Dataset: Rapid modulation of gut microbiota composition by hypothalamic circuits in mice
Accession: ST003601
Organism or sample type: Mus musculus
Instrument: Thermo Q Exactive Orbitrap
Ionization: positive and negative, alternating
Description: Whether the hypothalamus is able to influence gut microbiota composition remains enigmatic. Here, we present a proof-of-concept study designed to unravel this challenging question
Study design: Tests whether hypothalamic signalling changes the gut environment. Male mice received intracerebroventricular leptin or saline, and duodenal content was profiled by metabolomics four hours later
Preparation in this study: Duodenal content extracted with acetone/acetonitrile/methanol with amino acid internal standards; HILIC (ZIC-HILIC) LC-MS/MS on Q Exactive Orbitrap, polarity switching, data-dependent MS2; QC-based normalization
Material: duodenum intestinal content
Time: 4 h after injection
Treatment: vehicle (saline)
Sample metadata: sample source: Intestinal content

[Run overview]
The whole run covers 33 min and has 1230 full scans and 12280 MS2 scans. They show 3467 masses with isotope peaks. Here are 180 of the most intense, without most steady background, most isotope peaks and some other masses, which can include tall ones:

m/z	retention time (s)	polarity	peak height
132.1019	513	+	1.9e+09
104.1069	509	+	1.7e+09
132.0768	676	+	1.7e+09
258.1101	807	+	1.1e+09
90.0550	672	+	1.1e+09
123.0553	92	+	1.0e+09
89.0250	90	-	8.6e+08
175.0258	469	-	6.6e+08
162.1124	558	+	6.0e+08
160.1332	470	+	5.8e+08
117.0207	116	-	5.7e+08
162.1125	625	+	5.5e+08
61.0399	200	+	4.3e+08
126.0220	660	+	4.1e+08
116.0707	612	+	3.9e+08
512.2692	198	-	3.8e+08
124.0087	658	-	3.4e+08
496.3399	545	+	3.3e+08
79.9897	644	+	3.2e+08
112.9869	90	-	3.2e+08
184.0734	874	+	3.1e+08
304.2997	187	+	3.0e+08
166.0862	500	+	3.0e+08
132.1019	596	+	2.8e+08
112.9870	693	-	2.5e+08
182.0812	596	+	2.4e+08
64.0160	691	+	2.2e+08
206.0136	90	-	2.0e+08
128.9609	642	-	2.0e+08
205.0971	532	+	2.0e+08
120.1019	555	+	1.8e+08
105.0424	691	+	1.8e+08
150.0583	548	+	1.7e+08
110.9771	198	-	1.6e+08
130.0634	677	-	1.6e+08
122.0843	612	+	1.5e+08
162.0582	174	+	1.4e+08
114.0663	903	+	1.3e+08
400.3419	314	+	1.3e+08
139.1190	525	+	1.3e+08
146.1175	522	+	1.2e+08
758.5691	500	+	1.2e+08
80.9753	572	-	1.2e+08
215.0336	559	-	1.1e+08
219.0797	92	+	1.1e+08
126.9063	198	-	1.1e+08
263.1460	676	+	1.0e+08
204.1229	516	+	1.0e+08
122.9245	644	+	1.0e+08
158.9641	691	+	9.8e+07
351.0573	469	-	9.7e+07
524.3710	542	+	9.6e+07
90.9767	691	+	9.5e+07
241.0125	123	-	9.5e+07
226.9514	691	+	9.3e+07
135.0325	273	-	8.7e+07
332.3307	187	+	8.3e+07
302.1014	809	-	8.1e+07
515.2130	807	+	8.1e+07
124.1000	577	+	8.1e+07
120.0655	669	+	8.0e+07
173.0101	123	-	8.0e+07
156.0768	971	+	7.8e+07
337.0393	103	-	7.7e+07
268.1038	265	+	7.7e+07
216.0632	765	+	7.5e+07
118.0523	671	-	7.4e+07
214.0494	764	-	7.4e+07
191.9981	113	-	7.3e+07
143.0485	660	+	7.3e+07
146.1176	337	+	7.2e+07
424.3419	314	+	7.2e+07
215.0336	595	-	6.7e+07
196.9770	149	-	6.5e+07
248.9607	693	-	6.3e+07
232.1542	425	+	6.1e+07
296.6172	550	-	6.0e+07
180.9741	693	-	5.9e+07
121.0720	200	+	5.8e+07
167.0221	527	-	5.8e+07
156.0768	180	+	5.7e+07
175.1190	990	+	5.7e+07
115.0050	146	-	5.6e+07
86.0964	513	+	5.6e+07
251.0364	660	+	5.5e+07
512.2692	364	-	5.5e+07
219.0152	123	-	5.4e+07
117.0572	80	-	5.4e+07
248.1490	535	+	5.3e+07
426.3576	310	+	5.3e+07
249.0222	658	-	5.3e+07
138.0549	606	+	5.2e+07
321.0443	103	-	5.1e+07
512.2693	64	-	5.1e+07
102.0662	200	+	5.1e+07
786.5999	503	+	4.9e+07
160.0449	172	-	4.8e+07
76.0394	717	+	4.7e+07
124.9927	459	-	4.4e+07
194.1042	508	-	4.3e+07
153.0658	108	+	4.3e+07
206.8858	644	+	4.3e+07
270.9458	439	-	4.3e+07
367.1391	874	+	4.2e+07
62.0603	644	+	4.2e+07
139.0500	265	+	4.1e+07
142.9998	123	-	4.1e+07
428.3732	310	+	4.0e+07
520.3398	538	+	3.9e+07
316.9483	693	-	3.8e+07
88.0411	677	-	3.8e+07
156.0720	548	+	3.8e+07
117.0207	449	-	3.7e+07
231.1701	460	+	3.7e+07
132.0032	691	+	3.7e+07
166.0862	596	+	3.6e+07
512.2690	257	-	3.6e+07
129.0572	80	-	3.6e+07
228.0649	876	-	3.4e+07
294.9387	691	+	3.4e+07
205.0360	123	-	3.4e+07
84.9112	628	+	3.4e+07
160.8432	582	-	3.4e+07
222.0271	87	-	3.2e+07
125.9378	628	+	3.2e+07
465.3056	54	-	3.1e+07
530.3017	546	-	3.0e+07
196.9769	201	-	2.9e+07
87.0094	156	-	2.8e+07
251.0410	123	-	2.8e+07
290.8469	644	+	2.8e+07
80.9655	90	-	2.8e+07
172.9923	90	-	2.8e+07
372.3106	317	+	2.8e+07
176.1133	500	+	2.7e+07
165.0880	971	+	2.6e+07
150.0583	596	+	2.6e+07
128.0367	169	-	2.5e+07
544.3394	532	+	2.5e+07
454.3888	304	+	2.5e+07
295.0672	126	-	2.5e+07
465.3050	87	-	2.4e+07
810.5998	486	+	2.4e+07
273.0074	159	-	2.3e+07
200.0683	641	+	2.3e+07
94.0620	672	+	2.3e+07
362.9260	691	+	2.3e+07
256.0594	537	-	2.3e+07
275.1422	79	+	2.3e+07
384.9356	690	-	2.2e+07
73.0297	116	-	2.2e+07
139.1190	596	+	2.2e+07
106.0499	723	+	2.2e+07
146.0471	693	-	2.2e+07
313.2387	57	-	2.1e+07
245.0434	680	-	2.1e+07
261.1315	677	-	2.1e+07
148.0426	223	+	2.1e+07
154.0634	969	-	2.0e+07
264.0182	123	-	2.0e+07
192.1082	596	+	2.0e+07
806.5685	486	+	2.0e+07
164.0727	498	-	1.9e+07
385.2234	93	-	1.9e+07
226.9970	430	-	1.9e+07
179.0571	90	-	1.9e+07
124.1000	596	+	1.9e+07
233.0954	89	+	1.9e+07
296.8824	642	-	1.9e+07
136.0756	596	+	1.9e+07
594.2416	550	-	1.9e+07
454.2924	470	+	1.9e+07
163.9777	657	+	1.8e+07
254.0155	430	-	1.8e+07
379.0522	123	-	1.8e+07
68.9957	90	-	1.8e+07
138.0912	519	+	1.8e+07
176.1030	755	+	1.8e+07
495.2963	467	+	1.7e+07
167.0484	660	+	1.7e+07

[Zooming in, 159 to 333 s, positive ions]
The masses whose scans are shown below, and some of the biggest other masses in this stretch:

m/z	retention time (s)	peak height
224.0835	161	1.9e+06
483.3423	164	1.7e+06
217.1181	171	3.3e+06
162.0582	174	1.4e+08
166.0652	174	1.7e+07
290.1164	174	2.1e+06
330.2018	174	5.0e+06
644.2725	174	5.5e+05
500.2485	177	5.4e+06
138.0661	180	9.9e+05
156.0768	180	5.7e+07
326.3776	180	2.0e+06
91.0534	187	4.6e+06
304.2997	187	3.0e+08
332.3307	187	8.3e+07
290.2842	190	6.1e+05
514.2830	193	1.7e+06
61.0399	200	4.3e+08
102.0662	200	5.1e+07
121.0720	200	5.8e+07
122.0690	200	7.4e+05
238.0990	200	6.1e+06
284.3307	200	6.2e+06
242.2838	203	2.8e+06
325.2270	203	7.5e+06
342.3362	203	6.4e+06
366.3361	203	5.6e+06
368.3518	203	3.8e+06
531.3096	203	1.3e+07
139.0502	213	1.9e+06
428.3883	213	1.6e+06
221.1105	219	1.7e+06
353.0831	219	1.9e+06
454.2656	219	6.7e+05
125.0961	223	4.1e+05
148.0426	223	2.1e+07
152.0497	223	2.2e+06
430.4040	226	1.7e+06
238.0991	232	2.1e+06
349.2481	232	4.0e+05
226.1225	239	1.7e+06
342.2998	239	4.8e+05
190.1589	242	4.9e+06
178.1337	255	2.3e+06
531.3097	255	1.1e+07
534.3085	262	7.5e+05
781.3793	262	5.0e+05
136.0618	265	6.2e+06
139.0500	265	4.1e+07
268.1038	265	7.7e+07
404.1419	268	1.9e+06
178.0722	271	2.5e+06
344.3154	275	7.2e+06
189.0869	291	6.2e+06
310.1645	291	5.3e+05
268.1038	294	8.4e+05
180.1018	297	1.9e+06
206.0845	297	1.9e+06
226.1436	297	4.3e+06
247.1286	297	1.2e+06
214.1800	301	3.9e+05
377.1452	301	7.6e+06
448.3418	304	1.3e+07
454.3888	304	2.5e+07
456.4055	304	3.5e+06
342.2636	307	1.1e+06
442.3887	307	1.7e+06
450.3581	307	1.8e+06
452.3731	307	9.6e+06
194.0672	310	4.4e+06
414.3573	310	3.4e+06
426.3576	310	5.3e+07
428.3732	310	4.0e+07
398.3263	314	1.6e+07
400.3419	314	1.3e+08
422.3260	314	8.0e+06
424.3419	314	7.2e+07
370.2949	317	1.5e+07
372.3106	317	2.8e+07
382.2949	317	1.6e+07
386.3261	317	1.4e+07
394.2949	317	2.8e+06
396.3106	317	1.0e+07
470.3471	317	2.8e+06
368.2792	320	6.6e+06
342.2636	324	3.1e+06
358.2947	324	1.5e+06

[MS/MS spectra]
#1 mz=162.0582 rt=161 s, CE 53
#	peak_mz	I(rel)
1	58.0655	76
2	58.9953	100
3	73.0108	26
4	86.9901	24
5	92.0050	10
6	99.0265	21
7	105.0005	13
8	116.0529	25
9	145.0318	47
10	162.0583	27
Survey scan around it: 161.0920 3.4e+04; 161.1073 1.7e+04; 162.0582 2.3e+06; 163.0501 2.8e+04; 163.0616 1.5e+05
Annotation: Likely formula C6H11NO2S ([M+H]+, ion C6H12NO2S+). Confidence 0.98.
Possible structures for C6H11NO2S [M+H]+ (probability): CC1(C)NC(C(=O)O)CS1, p=0.29; 2-ethyl-1,3-thiazolidine-4-carboxylic acid, CCC1NC(C(=O)O)CS1, p=0.24; 6-methylthiomorpholine-3-carboxylic acid, CC1CNC(C(=O)O)CS1, p=0.04; something else, p=0.43
Peaks: 162.0583 = C6H12NO2S+ precursor; 145.0318 = C6H9O2S+; 116.0529 = C5H10NS+; 105.0005 = C3H5O2S+; 99.0265 = C5H7S+; 86.9901 = C3H3OS+; 73.0108 = C3H5S+; 58.9953 = C2H3S+; 58.0655 = C3H8N+

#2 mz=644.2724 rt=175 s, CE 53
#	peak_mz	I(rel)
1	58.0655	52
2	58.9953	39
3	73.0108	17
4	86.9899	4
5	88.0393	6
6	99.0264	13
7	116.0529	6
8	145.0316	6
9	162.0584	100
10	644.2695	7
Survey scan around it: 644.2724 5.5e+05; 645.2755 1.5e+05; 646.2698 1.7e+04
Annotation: By mass alone: 88.0393 C3H6NO2+, 58.0655 C3H8N+. Tentative formulas, best first: C30H46NO12S+ 0.11. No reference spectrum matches.

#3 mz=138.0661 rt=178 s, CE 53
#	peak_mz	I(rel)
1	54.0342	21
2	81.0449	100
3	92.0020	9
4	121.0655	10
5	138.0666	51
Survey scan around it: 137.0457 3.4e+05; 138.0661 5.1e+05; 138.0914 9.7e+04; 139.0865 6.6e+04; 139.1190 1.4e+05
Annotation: Composition C6H8N3O+; not identified further. Confidence 0.99.
Peaks: 138.0666 = C6H8N3O+ precursor; 81.0449 = C4H5N2+; 54.0342 = C3H4N+

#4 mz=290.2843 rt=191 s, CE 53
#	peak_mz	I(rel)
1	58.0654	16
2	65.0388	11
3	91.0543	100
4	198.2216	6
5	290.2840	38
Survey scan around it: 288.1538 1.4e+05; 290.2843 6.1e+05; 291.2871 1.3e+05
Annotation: Composition C20H36N+; not identified further. Confidence 1.00. Likely class: Benzene and substituted derivatives.
Peaks: 290.2840 = C20H36N+ precursor; 198.2216 = C13H28N+; 91.0543 = C7H7+; 65.0388 = C5H5+; 58.0654 = C3H8N+

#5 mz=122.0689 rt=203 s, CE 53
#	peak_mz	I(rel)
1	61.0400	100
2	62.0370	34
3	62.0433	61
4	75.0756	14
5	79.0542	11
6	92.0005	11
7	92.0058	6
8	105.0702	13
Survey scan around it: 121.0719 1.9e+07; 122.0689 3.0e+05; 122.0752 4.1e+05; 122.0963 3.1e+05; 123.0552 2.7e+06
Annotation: No confident formula. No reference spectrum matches. The spectrum may be mixed.

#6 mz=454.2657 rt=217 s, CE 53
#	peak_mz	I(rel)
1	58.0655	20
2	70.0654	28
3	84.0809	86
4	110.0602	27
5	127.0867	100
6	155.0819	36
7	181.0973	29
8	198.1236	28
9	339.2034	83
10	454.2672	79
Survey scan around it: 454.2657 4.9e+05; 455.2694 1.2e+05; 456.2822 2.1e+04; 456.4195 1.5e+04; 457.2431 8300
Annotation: Ion formula probably C21H36N5O6+. This spectrum alone may not be enough to confirm it. Confidence 0.61.
Peaks: 454.2672 = C21H36N5O6+ precursor; 339.2034 = C16H27N4O4+; 198.1236 = C9H16N3O2+; 181.0973 = C9H13N2O2+; 155.0819 = C7H11N2O2+; 127.0867 = C6H11N2O+; 110.0602 = C6H8NO+; 84.0809 = C5H10N+; 70.0654 = C4H8N+; 58.0655 = C3H8N+

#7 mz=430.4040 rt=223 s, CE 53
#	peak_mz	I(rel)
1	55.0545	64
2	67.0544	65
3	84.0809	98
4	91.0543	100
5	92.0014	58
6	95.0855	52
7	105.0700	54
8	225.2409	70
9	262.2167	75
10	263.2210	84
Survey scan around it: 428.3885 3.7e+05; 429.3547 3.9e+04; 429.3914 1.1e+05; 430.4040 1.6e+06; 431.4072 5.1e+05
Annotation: By mass alone: 105.0700 C8H9+, 95.0855 C7H11+, 91.0543 C7H7+, 84.0809 C5H10N+, 67.0544 C5H7+, 55.0545 C4H7+. No confident formula. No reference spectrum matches.

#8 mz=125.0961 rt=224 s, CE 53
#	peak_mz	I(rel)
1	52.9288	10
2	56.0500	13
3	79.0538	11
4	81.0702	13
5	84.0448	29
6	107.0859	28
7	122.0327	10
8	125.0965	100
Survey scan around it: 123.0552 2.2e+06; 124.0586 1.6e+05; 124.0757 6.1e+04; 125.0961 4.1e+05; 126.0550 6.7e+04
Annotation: Ion formula probably C8H13O+.

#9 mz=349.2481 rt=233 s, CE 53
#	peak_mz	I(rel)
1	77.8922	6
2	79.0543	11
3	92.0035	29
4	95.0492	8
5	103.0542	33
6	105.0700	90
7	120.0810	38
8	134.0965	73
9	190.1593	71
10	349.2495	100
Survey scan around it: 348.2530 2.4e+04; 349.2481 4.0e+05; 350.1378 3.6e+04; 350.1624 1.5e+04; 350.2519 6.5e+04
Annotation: Tentative formulas, best first: C20H33N2O3+ 0.84. The first would be C20H32N2O3 as [M+H]+. Assuming C20H33N2O3+: assigned ions: 190.1593 C13H20N+, 134.0965 C9H12N+, 120.0810 C8H10N+, 105.0700 C8H9+, 103.0542 C8H7+, 95.0492 C6H7O+, 79.0543 C6H7+. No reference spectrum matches.

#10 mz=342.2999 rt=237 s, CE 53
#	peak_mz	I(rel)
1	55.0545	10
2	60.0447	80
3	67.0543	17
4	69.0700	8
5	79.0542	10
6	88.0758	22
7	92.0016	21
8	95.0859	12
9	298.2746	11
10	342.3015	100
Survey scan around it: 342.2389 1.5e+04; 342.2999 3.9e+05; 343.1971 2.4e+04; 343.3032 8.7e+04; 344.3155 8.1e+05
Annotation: Ion formula probably C20H40NO3+. This spectrum alone may not be enough to confirm it. Confidence 0.51.
Peaks: 342.3015 = C20H40NO3+ precursor; 298.2746 = C18H36NO2+; 95.0859 = C7H11+; 79.0542 = C6H7+; 69.0700 = C5H9+; 67.0543 = C5H7+; 55.0545 = C4H7+

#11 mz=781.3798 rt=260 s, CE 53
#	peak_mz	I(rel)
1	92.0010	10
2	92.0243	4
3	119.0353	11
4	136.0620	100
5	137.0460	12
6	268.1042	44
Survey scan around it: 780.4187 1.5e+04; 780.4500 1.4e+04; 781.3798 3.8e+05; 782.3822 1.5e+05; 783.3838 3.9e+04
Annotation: By mass alone: 137.0460 C5H5N4O+, 136.0620 C5H6N5+, 119.0353 C5H3N4+. No confident formula. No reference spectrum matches.

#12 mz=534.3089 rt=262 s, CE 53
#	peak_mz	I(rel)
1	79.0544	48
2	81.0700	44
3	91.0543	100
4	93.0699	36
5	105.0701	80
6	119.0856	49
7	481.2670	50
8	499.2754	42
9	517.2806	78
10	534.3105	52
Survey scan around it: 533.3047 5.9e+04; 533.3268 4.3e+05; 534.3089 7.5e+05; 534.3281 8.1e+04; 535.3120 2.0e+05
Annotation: By mass alone: 119.0856 C9H11+, 105.0701 C8H9+, 93.0699 C7H9+, 91.0543 C7H7+, 81.0700 C6H9+, 79.0544 C6H7+. No confident formula. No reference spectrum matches.

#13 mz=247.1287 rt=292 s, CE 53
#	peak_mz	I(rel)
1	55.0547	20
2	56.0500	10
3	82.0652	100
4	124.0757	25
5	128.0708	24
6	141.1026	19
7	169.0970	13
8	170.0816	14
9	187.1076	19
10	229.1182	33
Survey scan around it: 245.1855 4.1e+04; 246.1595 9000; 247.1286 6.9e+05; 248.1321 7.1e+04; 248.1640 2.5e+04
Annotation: Likely formula C10H18N2O5 ([M+H]+, ion C10H19N2O5+). Confidence 1.00.
Possible structures for C10H18N2O5 [M+H]+ (probability): CC(=O)NCC(O)CCC(NC(C)=O)C(=O)O (in silico), p=0.13; something else, p=0.87
Peaks: 229.1182 = C10H17N2O4+; 187.1076 = C8H15N2O3+; 170.0816 = C8H12NO3+; 169.0970 = C8H13N2O2+; 141.1026 = C7H13N2O+; 128.0708 = C6H10NO2+; 124.0757 = C7H10NO+; 82.0652 = C5H8N+; 56.0500 = C3H6N+; 55.0547 = C4H7+

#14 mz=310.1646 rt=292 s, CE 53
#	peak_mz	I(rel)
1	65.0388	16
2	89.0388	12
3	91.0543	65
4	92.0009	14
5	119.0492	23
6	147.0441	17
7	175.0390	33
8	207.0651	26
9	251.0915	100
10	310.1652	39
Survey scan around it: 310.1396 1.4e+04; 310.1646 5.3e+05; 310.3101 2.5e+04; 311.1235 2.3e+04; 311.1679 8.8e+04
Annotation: Level 2: Sinapine | C16H24NO5 | [M]+ | COc1cc(C=CC(=O)OCC[N+](C)(C)C)cc(OC)c1O.
Peaks: 310.1652 = C16H24NO5+ precursor; 251.0915 = C13H15O5+; 207.0651 = C11H11O4+; 147.0441 = C9H7O2+ coumaroyl acylium; 119.0492 = C8H7O+; 91.0543 = C7H7+ benzyl/tropylium; 89.0388 = C7H5+; 65.0388 = C5H5+

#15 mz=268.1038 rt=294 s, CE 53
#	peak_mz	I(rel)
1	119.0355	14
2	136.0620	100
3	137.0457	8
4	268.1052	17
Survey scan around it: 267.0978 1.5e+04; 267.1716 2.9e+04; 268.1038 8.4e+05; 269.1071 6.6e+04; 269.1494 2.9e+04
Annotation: Putatively Adenosine (C10H13N5O4, [M+H]+): Nc1ncnc2c1ncn2C1OC(CO)C(O)C1O.
Peaks: 268.1052 = C10H14N5O4+ precursor; 137.0457 = C5H5N4O+; 136.0620 = C5H6N5+ protonated adenine; 119.0355 = C5H3N4+

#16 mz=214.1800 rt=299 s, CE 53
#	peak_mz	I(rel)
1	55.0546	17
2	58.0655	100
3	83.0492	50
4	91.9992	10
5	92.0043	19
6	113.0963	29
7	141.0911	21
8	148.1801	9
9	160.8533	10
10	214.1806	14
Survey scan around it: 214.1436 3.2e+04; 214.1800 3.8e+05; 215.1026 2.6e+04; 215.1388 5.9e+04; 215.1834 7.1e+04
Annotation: Likely formula C12H23NO2 ([M+H]+, ion C12H24NO2+). Confidence 0.90.
Peaks: 214.1806 = C12H24NO2+ precursor; 141.0911 = C8H13O2+; 113.0963 = C7H13O+; 83.0492 = C5H7O+; 58.0655 = C3H8N+; 55.0546 = C4H7+

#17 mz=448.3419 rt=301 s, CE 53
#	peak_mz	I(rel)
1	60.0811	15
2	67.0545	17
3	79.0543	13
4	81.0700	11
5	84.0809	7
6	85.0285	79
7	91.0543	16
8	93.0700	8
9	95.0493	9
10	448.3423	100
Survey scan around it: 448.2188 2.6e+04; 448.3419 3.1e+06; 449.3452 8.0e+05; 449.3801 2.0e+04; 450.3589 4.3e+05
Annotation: C27H45NO4, seen as [M+H]+: CAR 20:4.
Peaks: 448.3423 = C27H46NO4+ precursor; 93.0700 = C7H9+; 91.0543 = C7H7+; 85.0285 = C4H5O2+; 84.0809 = C5H10N+; 81.0700 = C6H9+; 79.0543 = C6H7+; 67.0545 = C5H7+; 60.0811 = C3H10N+

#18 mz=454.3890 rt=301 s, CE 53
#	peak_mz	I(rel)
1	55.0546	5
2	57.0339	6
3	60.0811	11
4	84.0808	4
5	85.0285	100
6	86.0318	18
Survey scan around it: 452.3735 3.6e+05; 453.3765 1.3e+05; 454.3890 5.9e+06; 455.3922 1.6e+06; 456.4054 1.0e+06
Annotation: Composition C27H52NO4+; not identified further. Confidence 1.00.
Peaks: 85.0285 = C4H5O2+; 84.0808 = C5H10N+; 60.0811 = C3H10N+; 57.0339 = C3H5O+; 55.0546 = C4H7+

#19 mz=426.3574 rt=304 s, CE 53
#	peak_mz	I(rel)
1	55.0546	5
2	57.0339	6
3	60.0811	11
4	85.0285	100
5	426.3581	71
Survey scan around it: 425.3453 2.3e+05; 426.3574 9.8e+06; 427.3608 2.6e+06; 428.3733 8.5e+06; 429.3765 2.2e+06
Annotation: Composition C25H48NO4+; not identified further. Confidence 1.00.
Peaks: 426.3581 = C25H48NO4+ precursor; 85.0285 = C4H5O2+; 60.0811 = C3H10N+; 57.0339 = C3H5O+; 55.0546 = C4H7+

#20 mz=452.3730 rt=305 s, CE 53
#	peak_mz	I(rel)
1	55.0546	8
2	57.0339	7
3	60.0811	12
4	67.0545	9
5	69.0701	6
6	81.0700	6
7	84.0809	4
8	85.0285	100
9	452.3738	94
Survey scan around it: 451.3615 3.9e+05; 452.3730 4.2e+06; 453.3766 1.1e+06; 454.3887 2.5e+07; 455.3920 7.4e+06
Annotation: Composition C27H50NO4+; not identified further. Confidence 1.00. Likely class: Fatty Acyls.
Peaks: 452.3738 = C27H50NO4+ precursor; 85.0285 = C4H5O2+; 84.0809 = C5H10N+; 81.0700 = C6H9+; 69.0701 = C5H9+; 67.0545 = C5H7+; 60.0811 = C3H10N+; 57.0339 = C3H5O+; 55.0546 = C4H7+

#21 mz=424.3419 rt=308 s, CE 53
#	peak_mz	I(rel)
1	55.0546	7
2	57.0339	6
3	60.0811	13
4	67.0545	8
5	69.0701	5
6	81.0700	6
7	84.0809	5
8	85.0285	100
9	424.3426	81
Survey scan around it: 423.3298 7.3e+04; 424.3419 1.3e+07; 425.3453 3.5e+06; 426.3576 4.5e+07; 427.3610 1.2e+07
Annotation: Composition C25H46NO4+; not identified further. Confidence 1.00. Likely class: Fatty Acyls.
Peaks: 424.3426 = C25H46NO4+ precursor; 85.0285 = C4H5O2+; 84.0809 = C5H10N+; 81.0700 = C6H9+; 69.0701 = C5H9+; 67.0545 = C5H7+; 60.0811 = C3H10N+; 57.0339 = C3H5O+; 55.0546 = C4H7+

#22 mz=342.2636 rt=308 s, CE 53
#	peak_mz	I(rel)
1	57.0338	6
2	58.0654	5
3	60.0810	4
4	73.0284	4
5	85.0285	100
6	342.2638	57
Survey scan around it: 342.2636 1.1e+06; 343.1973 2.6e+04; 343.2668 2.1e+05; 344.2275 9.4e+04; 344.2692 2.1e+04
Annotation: acylcarnitine; CAR 12:1; C19H35NO4; [M+H]+.
Peaks: 342.2638 = C19H36NO4+ precursor; 85.0285 = C4H5O2+; 73.0284 = C3H5O2+; 60.0810 = C3H10N+; 58.0654 = C3H8N+; 57.0338 = C3H5O+

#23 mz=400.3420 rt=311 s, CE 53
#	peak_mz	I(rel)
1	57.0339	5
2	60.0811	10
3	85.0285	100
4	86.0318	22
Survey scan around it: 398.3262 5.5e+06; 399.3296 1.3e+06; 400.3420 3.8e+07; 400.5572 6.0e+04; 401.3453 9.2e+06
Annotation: Composition C23H46NO4+; not identified further. Confidence 1.00.
Peaks: 85.0285 = C4H5O2+; 60.0811 = C3H10N+; 57.0339 = C3H5O+

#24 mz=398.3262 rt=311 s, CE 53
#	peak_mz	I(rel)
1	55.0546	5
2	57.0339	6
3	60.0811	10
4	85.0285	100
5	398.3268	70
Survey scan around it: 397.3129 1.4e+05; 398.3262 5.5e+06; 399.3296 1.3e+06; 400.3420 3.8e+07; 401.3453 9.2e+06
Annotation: Fragments are those of a acylcarnitine. Mass fits CAR 16:1, C23H43NO4, as [M+H]+.
Peaks: 398.3268 = C23H44NO4+ precursor; 85.0285 = C4H5O2+; 60.0811 = C3H10N+; 57.0339 = C3H5O+; 55.0546 = C4H7+

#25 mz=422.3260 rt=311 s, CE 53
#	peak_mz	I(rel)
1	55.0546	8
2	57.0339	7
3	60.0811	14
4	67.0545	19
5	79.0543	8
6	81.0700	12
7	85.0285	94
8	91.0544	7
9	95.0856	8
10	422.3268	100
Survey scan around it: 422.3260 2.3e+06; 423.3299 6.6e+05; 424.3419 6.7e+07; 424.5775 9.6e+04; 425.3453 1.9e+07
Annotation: Composition C25H44NO4+; not identified further. Confidence 1.00.
Peaks: 422.3268 = C25H44NO4+ precursor; 95.0856 = C7H11+; 91.0544 = C7H7+; 85.0285 = C4H5O2+; 81.0700 = C6H9+; 79.0543 = C6H7+; 67.0545 = C5H7+; 60.0811 = C3H10N+; 57.0339 = C3H5O+; 55.0546 = C4H7+

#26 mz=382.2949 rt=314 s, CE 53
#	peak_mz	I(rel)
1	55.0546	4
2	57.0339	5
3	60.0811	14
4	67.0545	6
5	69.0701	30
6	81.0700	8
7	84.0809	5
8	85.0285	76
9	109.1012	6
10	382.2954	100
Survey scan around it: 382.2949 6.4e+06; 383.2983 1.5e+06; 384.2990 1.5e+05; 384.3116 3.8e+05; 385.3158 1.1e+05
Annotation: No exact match. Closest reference: CAR 18:2 ([M+H]+ 424.3421), shifted by -42.0470 (-C3H6). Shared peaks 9, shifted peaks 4. Ion C22H40NO4+, neutral C22H39NO4. Reads as C3H6 fewer (shorter chain). The link is tentative.
Peaks: 382.2954 = C22H40NO4+ precursor; 109.1012 = C8H13+; 85.0285 = C4H5O2+; 81.0700 = C6H9+; 69.0701 = C5H9+; 67.0545 = C5H7+; 60.0811 = C3H10N+; 57.0339 = C3H5O+; 55.0546 = C4H7+

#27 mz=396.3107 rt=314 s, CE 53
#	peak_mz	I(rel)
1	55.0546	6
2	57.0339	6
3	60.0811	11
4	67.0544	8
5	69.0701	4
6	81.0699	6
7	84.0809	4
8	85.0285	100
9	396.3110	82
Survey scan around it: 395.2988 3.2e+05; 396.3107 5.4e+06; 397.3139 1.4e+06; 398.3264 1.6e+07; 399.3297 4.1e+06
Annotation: Composition C23H42NO4+; not identified further. Confidence 1.00.
Peaks: 396.3110 = C23H42NO4+ precursor; 85.0285 = C4H5O2+; 84.0809 = C5H10N+; 81.0699 = C6H9+; 69.0701 = C5H9+; 67.0544 = C5H7+; 60.0811 = C3H10N+; 57.0339 = C3H5O+; 55.0546 = C4H7+

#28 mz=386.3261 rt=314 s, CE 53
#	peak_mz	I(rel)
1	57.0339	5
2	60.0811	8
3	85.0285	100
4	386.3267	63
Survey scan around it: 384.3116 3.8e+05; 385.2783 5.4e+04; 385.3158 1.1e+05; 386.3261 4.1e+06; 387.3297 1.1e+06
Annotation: Level 3: CAR 15:0 | C22H43NO4 | [M+H]+.
Peaks: 386.3267 = C22H44NO4+ precursor; 85.0285 = C4H5O2+; 60.0811 = C3H10N+; 57.0339 = C3H5O+

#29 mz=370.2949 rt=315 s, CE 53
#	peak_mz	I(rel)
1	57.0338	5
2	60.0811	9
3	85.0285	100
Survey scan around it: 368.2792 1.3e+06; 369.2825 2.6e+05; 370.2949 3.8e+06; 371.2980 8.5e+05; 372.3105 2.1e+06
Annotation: Composition C21H40NO4+; not identified further. Confidence 1.00.
Peaks: 85.0285 = C4H5O2+; 60.0811 = C3H10N+; 57.0338 = C3H5O+

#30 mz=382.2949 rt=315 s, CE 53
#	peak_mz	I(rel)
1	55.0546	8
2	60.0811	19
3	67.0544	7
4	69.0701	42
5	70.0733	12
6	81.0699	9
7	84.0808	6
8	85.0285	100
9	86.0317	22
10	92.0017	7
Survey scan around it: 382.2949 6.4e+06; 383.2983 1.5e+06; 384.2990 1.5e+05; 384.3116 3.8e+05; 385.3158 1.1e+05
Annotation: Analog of CAR 18:2; mass difference -42.0470, -C3H6. (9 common, 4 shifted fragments) So [M+H]+ of C22H39NO4. Treat the relationship as a lead only.
Peaks: 85.0285 = C4H5O2+; 81.0699 = C6H9+; 69.0701 = C5H9+; 67.0544 = C5H7+; 60.0811 = C3H10N+; 55.0546 = C4H7+

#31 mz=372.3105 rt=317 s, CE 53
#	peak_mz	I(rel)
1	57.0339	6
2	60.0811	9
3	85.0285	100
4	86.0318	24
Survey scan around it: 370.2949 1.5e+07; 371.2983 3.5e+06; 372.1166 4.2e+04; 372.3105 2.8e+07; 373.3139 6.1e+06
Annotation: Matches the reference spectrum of CAR 14:0: C21H41NO4, ion [M+H]+.
Peaks: 85.0285 = C4H5O2+; 60.0811 = C3H10N+; 57.0339 = C3H5O+

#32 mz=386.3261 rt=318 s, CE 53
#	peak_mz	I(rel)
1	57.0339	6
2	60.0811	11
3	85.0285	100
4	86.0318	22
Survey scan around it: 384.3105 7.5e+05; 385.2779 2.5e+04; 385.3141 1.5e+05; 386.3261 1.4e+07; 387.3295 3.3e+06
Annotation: Composition C22H44NO4+; not identified further. Confidence 1.00.
Peaks: 85.0285 = C4H5O2+; 60.0811 = C3H10N+; 57.0339 = C3H5O+

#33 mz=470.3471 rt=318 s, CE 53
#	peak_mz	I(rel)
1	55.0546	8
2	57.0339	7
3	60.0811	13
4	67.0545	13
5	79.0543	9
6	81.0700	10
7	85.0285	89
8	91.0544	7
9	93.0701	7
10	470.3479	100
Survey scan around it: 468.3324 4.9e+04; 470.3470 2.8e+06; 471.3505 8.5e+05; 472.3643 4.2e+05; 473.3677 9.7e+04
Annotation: Level 3: CAR 19:2;O2 | C26H47NO6 | [M+H]+.
Peaks: 470.3479 = C26H48NO6+ precursor; 93.0701 = C7H9+; 91.0544 = C7H7+; 85.0285 = C4H5O2+; 81.0700 = C6H9+; 79.0543 = C6H7+; 67.0545 = C5H7+; 60.0811 = C3H10N+; 57.0339 = C3H5O+; 55.0546 = C4H7+

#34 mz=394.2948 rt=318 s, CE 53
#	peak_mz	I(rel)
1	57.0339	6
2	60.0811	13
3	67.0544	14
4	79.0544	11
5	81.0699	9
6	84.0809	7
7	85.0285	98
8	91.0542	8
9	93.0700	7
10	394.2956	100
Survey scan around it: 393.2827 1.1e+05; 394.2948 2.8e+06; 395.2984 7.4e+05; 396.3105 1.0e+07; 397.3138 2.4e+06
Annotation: Composition C23H40NO4+; not identified further. Confidence 1.00.
Peaks: 394.2956 = C23H40NO4+ precursor; 93.0700 = C7H9+; 91.0542 = C7H7+; 85.0285 = C4H5O2+; 84.0809 = C5H10N+; 81.0699 = C6H9+; 79.0544 = C6H7+; 67.0544 = C5H7+; 60.0811 = C3H10N+; 57.0339 = C3H5O+

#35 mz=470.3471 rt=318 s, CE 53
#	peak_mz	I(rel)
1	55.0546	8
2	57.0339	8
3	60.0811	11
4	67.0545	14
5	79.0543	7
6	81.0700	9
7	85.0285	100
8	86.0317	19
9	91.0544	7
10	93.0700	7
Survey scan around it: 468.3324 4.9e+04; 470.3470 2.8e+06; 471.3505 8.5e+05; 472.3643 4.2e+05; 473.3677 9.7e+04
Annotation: Level 3: CAR 19:2;O2 | C26H47NO6 | [M+H]+.
Peaks: 93.0700 = C7H9+; 91.0544 = C7H7+; 85.0285 = C4H5O2+; 81.0700 = C6H9+; 79.0543 = C6H7+; 67.0545 = C5H7+; 60.0811 = C3H10N+; 57.0339 = C3H5O+; 55.0546 = C4H7+

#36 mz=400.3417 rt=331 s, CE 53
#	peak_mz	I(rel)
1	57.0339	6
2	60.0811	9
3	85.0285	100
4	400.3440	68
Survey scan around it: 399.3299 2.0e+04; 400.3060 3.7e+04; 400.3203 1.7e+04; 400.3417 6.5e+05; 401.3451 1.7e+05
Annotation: Composition C23H46NO4+; not identified further. Confidence 1.00. Likely class: Fatty Acyls.
Peaks: 400.3440 = C23H46NO4+ precursor; 85.0285 = C4H5O2+; 60.0811 = C3H10N+; 57.0339 = C3H5O+

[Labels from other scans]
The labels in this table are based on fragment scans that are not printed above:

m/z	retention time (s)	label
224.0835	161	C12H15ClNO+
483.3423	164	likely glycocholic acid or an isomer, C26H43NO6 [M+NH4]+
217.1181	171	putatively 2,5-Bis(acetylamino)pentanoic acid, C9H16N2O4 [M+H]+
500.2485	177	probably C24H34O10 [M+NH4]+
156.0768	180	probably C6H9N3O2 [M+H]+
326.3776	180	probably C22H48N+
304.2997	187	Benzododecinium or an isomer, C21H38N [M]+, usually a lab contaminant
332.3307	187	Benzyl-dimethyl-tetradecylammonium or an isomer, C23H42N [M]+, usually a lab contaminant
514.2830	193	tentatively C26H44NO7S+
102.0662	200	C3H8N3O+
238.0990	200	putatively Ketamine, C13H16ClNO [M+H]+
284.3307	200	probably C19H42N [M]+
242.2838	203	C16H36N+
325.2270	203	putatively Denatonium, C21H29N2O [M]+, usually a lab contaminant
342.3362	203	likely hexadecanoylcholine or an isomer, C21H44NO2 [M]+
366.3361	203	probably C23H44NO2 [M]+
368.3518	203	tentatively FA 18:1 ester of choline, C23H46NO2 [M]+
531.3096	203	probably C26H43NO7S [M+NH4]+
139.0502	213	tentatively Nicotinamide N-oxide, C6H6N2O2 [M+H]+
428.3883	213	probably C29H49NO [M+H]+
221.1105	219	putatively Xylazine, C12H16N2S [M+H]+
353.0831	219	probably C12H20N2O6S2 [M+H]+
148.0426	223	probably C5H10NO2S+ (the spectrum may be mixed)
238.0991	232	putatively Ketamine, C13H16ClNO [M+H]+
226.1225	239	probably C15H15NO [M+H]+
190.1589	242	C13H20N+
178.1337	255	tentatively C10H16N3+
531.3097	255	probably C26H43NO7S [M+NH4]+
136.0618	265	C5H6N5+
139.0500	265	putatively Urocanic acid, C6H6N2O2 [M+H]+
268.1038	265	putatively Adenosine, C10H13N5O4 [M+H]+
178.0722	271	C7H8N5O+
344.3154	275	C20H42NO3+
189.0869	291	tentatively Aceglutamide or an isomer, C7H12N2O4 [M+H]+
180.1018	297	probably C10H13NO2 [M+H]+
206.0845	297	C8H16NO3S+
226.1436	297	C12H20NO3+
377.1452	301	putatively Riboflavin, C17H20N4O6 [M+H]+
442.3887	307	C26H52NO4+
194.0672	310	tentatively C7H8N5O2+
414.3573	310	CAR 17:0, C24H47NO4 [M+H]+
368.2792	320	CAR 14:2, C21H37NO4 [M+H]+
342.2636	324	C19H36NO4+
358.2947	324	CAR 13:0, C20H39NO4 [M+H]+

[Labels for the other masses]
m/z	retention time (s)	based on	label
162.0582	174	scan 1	probably C6H11NO2S [M+H]+
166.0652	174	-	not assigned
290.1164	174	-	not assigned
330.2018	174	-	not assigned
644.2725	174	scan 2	not assigned
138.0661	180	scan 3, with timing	probably [M+H-H2O]+ of the molecule that gives 156.0768 (C6H9N3O2)
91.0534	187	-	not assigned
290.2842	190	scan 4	C20H36N+
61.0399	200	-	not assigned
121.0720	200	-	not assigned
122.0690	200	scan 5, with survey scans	probably an isotope peak of 121.0720
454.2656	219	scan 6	tentatively C21H36N5O6+
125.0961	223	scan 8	tentatively C8H13O+
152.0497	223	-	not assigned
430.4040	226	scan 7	not assigned
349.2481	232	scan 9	not assigned
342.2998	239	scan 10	tentatively C20H40NO3+
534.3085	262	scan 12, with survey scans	probably an isotope peak of 531.3097
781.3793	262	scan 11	not assigned
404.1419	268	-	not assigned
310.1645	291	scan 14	putatively Sinapine, C16H24NO5 [M]+
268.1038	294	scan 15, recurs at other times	putatively Adenosine, C10H13N5O4 [M+H]+ (perhaps background, or a peak's tail)
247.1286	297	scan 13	probably C10H18N2O5 [M+H]+
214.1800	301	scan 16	probably C12H23NO2 [M+H]+
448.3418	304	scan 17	putatively CAR 20:4, C27H45NO4 [M+H]+
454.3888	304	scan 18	C27H52NO4+
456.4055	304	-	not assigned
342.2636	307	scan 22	CAR 12:1, C19H35NO4 [M+H]+
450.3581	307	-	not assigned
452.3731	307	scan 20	C27H50NO4+
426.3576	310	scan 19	C25H48NO4+
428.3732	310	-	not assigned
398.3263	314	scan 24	CAR 16:1, C23H43NO4 [M+H]+
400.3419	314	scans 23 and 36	C23H46NO4+
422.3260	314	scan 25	C25H44NO4+
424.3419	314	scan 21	C25H46NO4+
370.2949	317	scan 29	C21H40NO4+
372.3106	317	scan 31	putatively CAR 14:0, C21H41NO4 [M+H]+
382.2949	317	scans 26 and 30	probably C22H39NO4 [M+H]+
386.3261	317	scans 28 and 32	CAR 15:0, C22H43NO4 [M+H]+
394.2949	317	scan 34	C23H40NO4+
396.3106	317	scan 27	C23H42NO4+
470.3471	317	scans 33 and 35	CAR 19:2;O2, C26H47NO6 [M+H]+

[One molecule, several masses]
- At 180 s, 2 masses probably come from one molecule, C6H9N3O2: 156.0768 [M+H]+ and 138.0661 [M+H-H2O]+.